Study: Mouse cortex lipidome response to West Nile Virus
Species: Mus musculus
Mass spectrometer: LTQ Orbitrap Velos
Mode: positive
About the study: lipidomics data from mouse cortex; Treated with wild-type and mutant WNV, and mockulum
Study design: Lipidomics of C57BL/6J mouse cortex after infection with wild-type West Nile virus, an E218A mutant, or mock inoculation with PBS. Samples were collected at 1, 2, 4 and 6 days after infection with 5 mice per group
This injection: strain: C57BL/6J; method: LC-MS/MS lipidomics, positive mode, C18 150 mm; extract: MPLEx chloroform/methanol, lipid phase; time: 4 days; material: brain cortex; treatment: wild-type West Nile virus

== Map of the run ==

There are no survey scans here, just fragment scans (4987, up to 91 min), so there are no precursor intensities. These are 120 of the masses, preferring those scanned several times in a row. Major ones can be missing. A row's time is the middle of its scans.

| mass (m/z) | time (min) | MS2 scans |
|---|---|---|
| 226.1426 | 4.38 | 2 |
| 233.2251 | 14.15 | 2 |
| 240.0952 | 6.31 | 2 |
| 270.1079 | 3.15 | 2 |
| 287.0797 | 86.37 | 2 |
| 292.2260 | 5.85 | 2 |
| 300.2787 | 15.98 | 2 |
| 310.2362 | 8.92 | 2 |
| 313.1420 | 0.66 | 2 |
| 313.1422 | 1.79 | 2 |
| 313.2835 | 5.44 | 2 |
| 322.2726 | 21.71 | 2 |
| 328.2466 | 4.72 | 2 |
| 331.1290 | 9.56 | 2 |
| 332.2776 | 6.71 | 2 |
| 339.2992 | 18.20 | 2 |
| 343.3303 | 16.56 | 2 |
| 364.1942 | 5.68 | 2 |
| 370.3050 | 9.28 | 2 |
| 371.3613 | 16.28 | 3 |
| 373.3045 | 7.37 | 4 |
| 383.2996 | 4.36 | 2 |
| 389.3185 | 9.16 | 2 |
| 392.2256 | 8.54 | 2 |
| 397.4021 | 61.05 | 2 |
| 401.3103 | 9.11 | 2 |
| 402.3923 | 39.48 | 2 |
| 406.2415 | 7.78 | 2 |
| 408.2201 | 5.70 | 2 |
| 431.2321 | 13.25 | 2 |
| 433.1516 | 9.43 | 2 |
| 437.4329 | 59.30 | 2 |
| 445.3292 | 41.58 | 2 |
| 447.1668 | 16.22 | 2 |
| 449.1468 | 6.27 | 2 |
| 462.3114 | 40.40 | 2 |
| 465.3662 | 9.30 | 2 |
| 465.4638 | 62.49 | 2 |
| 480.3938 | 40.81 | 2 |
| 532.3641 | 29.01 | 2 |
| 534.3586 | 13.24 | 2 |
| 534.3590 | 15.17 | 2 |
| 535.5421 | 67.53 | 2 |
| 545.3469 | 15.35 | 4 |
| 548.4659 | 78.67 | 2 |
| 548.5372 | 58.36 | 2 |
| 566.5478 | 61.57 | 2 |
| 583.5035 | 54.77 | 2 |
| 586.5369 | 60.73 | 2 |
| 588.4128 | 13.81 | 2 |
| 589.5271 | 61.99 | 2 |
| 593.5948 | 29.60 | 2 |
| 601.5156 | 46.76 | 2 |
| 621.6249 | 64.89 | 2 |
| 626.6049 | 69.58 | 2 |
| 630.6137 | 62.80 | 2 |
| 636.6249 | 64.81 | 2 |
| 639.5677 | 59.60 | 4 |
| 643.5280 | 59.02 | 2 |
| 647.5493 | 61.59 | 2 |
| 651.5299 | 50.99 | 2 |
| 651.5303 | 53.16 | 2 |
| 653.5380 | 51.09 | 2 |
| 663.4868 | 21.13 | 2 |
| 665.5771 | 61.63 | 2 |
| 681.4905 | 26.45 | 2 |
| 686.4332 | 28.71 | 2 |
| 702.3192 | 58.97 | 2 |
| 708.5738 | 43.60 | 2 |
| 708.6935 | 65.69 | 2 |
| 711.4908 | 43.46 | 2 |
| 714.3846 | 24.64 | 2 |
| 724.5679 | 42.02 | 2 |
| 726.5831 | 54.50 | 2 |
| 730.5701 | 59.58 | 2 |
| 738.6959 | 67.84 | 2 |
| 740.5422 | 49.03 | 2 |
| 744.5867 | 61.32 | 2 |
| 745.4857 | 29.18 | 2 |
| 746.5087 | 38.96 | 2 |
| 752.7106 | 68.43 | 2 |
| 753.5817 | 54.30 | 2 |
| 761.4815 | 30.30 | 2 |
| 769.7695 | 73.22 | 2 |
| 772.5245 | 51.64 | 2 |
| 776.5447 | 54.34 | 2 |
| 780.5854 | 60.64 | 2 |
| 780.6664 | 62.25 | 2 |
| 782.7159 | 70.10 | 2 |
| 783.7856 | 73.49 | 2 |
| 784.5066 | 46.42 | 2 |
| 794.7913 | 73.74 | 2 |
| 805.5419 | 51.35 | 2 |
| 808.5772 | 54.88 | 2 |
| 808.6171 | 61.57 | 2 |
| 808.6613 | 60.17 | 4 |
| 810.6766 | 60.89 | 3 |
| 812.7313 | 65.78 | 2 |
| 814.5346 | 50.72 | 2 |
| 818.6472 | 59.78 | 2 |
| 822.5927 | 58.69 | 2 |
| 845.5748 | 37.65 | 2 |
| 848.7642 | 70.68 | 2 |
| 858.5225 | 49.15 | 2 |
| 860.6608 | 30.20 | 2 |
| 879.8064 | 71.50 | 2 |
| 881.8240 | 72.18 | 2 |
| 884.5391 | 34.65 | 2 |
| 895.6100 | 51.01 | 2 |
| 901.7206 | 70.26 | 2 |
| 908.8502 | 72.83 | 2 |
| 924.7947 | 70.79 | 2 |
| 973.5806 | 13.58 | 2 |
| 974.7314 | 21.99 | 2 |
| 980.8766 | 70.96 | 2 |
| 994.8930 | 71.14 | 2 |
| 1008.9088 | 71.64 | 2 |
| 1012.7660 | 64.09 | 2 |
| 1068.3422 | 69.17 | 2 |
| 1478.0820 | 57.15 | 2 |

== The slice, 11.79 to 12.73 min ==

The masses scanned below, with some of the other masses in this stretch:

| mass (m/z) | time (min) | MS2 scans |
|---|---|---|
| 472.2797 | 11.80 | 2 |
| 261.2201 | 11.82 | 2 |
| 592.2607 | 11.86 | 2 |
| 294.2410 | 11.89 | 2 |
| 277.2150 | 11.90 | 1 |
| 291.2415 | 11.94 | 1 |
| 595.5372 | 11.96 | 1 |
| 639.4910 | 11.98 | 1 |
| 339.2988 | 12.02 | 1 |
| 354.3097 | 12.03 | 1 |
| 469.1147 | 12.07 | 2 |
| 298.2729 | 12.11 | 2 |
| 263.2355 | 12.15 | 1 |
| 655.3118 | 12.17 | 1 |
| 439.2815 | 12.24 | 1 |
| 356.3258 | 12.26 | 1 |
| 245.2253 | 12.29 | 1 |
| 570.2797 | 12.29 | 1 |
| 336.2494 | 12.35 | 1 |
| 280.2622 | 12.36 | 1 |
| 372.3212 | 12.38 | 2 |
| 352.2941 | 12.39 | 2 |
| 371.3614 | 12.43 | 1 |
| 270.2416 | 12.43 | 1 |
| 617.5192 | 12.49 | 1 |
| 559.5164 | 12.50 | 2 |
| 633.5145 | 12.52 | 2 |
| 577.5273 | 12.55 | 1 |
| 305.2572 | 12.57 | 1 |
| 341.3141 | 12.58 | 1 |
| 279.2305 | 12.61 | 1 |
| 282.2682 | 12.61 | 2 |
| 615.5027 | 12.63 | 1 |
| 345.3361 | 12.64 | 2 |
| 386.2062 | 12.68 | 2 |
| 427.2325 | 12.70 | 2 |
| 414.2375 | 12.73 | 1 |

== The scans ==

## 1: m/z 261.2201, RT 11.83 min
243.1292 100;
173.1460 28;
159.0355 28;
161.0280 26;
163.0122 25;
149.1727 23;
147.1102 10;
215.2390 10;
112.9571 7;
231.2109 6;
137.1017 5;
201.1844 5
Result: Ion formula C18H29O+; adduct and structure open. This scan alone may not settle the call. Some main peaks are unassigned, so the spectrum may be mixed.

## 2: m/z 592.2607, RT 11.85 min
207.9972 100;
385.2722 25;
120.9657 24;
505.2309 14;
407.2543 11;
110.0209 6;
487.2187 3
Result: Likely the lipid LPS 22:6 (C28H44NO9P, [M+Na]+).
Assigned peaks: 505.2309 = C25H39NaO7P+ loss of C3H5NO2; 385.2722 = C25H37O3+; 207.9972 = C3H8NNaO6P+; 110.0209 = C3H5NNaO2+

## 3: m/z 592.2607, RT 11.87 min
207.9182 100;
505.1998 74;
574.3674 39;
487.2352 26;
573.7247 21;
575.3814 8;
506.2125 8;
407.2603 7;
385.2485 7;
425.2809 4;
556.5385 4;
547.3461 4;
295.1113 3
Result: Ion formula C28H44NNaO9P+; adduct and structure open. This scan alone may not settle the call. Some main peaks are unassigned, so the spectrum may be mixed.

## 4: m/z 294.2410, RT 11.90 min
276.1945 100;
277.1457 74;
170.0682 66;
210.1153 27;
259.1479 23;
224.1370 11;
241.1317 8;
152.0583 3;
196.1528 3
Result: Best ion formula, uncertain: C18H32NO2+. This scan alone may not settle the call. Some main peaks are unassigned, so the spectrum may be mixed.

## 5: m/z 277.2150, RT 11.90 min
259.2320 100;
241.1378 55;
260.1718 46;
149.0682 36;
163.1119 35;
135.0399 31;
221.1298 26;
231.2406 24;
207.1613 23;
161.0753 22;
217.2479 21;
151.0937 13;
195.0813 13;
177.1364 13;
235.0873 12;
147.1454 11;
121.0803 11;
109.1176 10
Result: Best ion formula, uncertain: C18H29O2+. Some main peaks are unassigned, so the spectrum may be mixed.

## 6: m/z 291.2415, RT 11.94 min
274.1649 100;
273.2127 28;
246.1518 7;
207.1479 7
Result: Ion formula C18H31N2O+; adduct and structure open. This scan alone may not settle the call. Some main peaks are unassigned, so the spectrum may be mixed.

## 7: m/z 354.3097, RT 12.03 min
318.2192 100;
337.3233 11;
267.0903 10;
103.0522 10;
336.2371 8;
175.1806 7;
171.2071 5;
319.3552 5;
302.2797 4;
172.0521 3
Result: Likely siloxane background ion. This scan alone may not settle the call.

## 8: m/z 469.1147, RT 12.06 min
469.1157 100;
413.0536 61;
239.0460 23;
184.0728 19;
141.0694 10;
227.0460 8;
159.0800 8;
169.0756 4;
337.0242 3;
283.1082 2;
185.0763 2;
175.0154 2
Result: Precursor loses C4H8 to 413.0536. Small ions: 141.0694 C11H9+.

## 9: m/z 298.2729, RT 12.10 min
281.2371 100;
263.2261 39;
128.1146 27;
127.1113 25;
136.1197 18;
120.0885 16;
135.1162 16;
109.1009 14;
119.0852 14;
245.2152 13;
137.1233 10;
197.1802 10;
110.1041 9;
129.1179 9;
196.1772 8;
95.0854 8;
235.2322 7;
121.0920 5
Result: Small ions: 127.1113 C8H15O+, 109.1009 C8H13+, 95.0854 C7H11+.

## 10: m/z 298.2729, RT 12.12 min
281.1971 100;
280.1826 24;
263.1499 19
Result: Best ion formula, uncertain: C18H36NO2+. Some main peaks are unassigned, so the spectrum may be mixed.

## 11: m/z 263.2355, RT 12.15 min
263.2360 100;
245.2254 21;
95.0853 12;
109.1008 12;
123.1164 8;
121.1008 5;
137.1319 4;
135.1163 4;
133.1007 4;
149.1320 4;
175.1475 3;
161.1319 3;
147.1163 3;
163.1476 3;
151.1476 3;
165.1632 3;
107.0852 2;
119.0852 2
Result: Ion formula C18H31O+; adduct and structure open. Class: Fatty Acyls.
Assigned peaks: 263.2360 = precursor; 245.2254 = C18H29+ loss of H2O; 175.1475 = C13H19+ loss of C5H12O; 165.1632 = C12H21+ loss of C6H10O; 163.1476 = C12H19+; 161.1319 = C12H17+; 151.1476 = C11H19+; 149.1320 = C11H17+; 147.1163 = C11H15+; 137.1319 = C10H17+; 135.1163 = C10H15+; 133.1007 = C10H13+; 123.1164 = C9H15+; 121.1008 = C9H13+; 119.0852 = C9H11+; 109.1008 = C8H13+; 107.0852 = C8H11+; 95.0853 = C7H11+

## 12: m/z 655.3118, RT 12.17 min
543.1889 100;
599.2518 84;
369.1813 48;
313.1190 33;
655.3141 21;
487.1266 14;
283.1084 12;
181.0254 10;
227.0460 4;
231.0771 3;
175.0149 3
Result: Formula candidates: C40H44N2NaO5+, score 0.32. Precursor loses C4H8 to 599.2518.

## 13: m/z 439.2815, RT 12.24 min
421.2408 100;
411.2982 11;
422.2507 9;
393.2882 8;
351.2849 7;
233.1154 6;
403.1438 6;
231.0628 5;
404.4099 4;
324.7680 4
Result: Best ion formula, uncertain: C28H39O4+. This scan alone may not settle the call. Some main peaks are unassigned, so the spectrum may be mixed.

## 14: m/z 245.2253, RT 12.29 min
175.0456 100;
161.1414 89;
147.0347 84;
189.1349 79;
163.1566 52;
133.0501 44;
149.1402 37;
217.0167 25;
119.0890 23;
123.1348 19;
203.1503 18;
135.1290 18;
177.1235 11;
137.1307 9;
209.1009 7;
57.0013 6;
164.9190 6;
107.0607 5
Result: Ion formula C18H29+; adduct and structure open. This scan alone may not settle the call. Some main peaks are unassigned, so the spectrum may be mixed.

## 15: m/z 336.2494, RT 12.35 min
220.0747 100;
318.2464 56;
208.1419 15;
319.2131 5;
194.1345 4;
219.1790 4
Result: Best ion formula, uncertain: C18H35NNaO3+. Another ion of the same compound would help confirm this. Some main peaks are unassigned, so the spectrum may be mixed.

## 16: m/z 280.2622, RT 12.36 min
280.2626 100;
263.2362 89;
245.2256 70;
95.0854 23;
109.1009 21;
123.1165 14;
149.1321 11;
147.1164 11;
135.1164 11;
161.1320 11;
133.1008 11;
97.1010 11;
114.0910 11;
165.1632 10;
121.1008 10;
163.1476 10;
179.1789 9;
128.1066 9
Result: Likely the lipid FA 18:2 amide (C18H33NO, [M+H]+).
Assigned peaks: 280.2626 = precursor; 263.2362 = C18H31O+ loss of NH3; 245.2256 = C18H29+ loss of H2O + NH3; 179.1789 = C13H23+; 165.1632 = C12H21+; 163.1476 = C12H19+; 149.1321 = C11H17+; 147.1164 = C11H15+; 135.1164 = C10H15+; 133.1008 = C10H13+; 128.1066 = C7H14NO+; 123.1165 = C9H15+; 121.1008 = C9H13+; 114.0910 = C6H12NO+; 109.1009 = C8H13+; 97.1010 = C7H13+; 95.0854 = C7H11+

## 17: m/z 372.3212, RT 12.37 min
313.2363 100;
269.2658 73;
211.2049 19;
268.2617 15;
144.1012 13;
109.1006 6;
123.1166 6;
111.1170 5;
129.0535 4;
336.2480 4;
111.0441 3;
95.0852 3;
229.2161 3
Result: Small ions: 123.1166 C9H15+, 109.1006 C8H13+.

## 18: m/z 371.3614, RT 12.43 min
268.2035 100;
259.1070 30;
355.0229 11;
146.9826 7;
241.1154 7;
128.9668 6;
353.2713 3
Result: Best ion formula, uncertain: C22H47N2O2+. This scan alone may not settle the call. Some main peaks are unassigned, so the spectrum may be mixed.

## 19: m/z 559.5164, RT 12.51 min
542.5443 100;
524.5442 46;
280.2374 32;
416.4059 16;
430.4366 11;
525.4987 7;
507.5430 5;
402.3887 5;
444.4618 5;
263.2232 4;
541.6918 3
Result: Best ion formula, uncertain: C36H67N2O2+. This scan alone may not settle the call. Some main peaks are unassigned, so the spectrum may be mixed.

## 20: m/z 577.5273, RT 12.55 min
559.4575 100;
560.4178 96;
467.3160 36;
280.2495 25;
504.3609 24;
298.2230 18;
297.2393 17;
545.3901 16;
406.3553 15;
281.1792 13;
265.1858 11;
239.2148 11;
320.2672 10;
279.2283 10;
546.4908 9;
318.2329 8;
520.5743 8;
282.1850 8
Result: Best ion formula, uncertain: C36H69N2O3+. Another ion of the same compound would help confirm this. Some main peaks are unassigned, so the spectrum may be mixed.

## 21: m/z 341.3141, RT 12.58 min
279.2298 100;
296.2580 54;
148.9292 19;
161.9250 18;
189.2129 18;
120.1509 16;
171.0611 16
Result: Best ion formula, uncertain: C20H41N2O2+. This scan alone may not settle the call.

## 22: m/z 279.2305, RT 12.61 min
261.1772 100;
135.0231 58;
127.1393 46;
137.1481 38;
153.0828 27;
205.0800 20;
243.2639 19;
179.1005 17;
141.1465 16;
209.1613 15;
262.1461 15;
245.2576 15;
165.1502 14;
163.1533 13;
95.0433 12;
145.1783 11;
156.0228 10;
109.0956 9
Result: Ion formula C18H31O2+; adduct and structure open. This scan alone may not settle the call. Some main peaks are unassigned, so the spectrum may be mixed.

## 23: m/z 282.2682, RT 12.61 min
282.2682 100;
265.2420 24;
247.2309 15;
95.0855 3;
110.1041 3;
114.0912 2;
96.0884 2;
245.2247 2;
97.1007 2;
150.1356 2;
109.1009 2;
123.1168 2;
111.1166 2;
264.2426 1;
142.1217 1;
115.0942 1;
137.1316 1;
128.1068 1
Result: Precursor loses NH3 to 265.2420, H2O + NH3 to 247.2309.

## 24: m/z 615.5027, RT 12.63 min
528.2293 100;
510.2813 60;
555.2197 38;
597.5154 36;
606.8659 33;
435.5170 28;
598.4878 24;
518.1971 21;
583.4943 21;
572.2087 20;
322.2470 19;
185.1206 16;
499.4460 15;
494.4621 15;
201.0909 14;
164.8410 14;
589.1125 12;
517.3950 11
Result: Best ion formula, uncertain: C36H68N2NaO4+. Another ion of the same compound would help confirm this. Some main peaks are unassigned, so the spectrum may be mixed.

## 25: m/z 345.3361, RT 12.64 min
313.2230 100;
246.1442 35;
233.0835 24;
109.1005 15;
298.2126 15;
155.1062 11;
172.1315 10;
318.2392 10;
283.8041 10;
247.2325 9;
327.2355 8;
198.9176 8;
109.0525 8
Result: Small ions: 109.1005 C8H13+.

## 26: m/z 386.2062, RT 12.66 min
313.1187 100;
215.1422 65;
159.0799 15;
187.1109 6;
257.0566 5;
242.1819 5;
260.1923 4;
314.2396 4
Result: Formula candidates: C19H33NO5P+, score 0.49.

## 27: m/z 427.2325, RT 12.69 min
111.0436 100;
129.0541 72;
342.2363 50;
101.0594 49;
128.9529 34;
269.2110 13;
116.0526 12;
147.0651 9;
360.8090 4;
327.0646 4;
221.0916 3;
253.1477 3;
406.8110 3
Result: Small ions: 129.0541 C6H9O3+, 111.0436 C6H7O2+, 101.0594 C5H9O2+.

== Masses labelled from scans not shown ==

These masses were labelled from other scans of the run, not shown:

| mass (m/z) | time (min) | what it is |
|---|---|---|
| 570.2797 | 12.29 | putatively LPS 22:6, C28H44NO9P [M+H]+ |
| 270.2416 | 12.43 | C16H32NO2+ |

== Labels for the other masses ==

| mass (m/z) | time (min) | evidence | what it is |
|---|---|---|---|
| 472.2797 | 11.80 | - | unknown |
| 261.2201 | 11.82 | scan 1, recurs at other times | probably C18H29O+ (the spectrum may be mixed) (perhaps background, or a peak's tail) |
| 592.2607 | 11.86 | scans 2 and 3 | likely LPS 22:6, C28H44NO9P [M+Na]+ |
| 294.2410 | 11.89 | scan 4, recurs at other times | tentatively C18H32NO2+ (the spectrum may be mixed) (perhaps background, or a peak's tail) |
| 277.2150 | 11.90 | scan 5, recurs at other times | tentatively C18H29O2+ (the spectrum may be mixed) (perhaps background, or a peak's tail) |
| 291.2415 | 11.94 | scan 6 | probably C18H31N2O+ (the spectrum may be mixed) |
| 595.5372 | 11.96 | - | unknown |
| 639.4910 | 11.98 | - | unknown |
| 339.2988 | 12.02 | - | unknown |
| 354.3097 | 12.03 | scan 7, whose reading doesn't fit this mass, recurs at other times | unknown (perhaps background, or a peak's tail) |
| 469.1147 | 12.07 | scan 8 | unknown |
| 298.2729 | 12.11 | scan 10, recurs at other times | tentatively C18H36NO2+ (the spectrum may be mixed) (perhaps background, or a peak's tail) |
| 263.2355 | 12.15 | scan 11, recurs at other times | C18H31O+ (perhaps background, or a peak's tail) |
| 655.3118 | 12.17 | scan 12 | unknown |
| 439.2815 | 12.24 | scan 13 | tentatively C28H39O4+ (the spectrum may be mixed) |
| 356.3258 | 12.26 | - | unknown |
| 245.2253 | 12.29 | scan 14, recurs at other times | probably C18H29+ (the spectrum may be mixed) (perhaps background, or a peak's tail) |
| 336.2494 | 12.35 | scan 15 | tentatively C18H35NNaO3+ (the spectrum may be mixed) |
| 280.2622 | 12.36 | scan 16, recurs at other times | likely FA 18:2 amide, C18H33NO [M+H]+ (perhaps background, or a peak's tail) |
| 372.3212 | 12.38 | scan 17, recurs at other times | unknown (perhaps background, or a peak's tail) |
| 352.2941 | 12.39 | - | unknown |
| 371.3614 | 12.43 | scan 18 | tentatively C22H47N2O2+ (the spectrum may be mixed) |
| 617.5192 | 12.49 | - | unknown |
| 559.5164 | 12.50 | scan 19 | tentatively C36H67N2O2+ (the spectrum may be mixed) |
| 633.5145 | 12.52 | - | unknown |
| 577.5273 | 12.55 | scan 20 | tentatively C36H69N2O3+ (the spectrum may be mixed) |
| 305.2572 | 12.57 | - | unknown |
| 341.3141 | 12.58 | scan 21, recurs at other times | tentatively C20H41N2O2+ (perhaps background, or a peak's tail) |
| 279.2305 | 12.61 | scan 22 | probably C18H31O2+ (the spectrum may be mixed) |
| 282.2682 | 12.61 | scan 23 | unknown |
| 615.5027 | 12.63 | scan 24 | tentatively C36H68N2NaO4+ (the spectrum may be mixed) |
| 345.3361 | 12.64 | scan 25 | unknown |
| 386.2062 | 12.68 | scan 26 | unknown |
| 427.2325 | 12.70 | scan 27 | unknown |
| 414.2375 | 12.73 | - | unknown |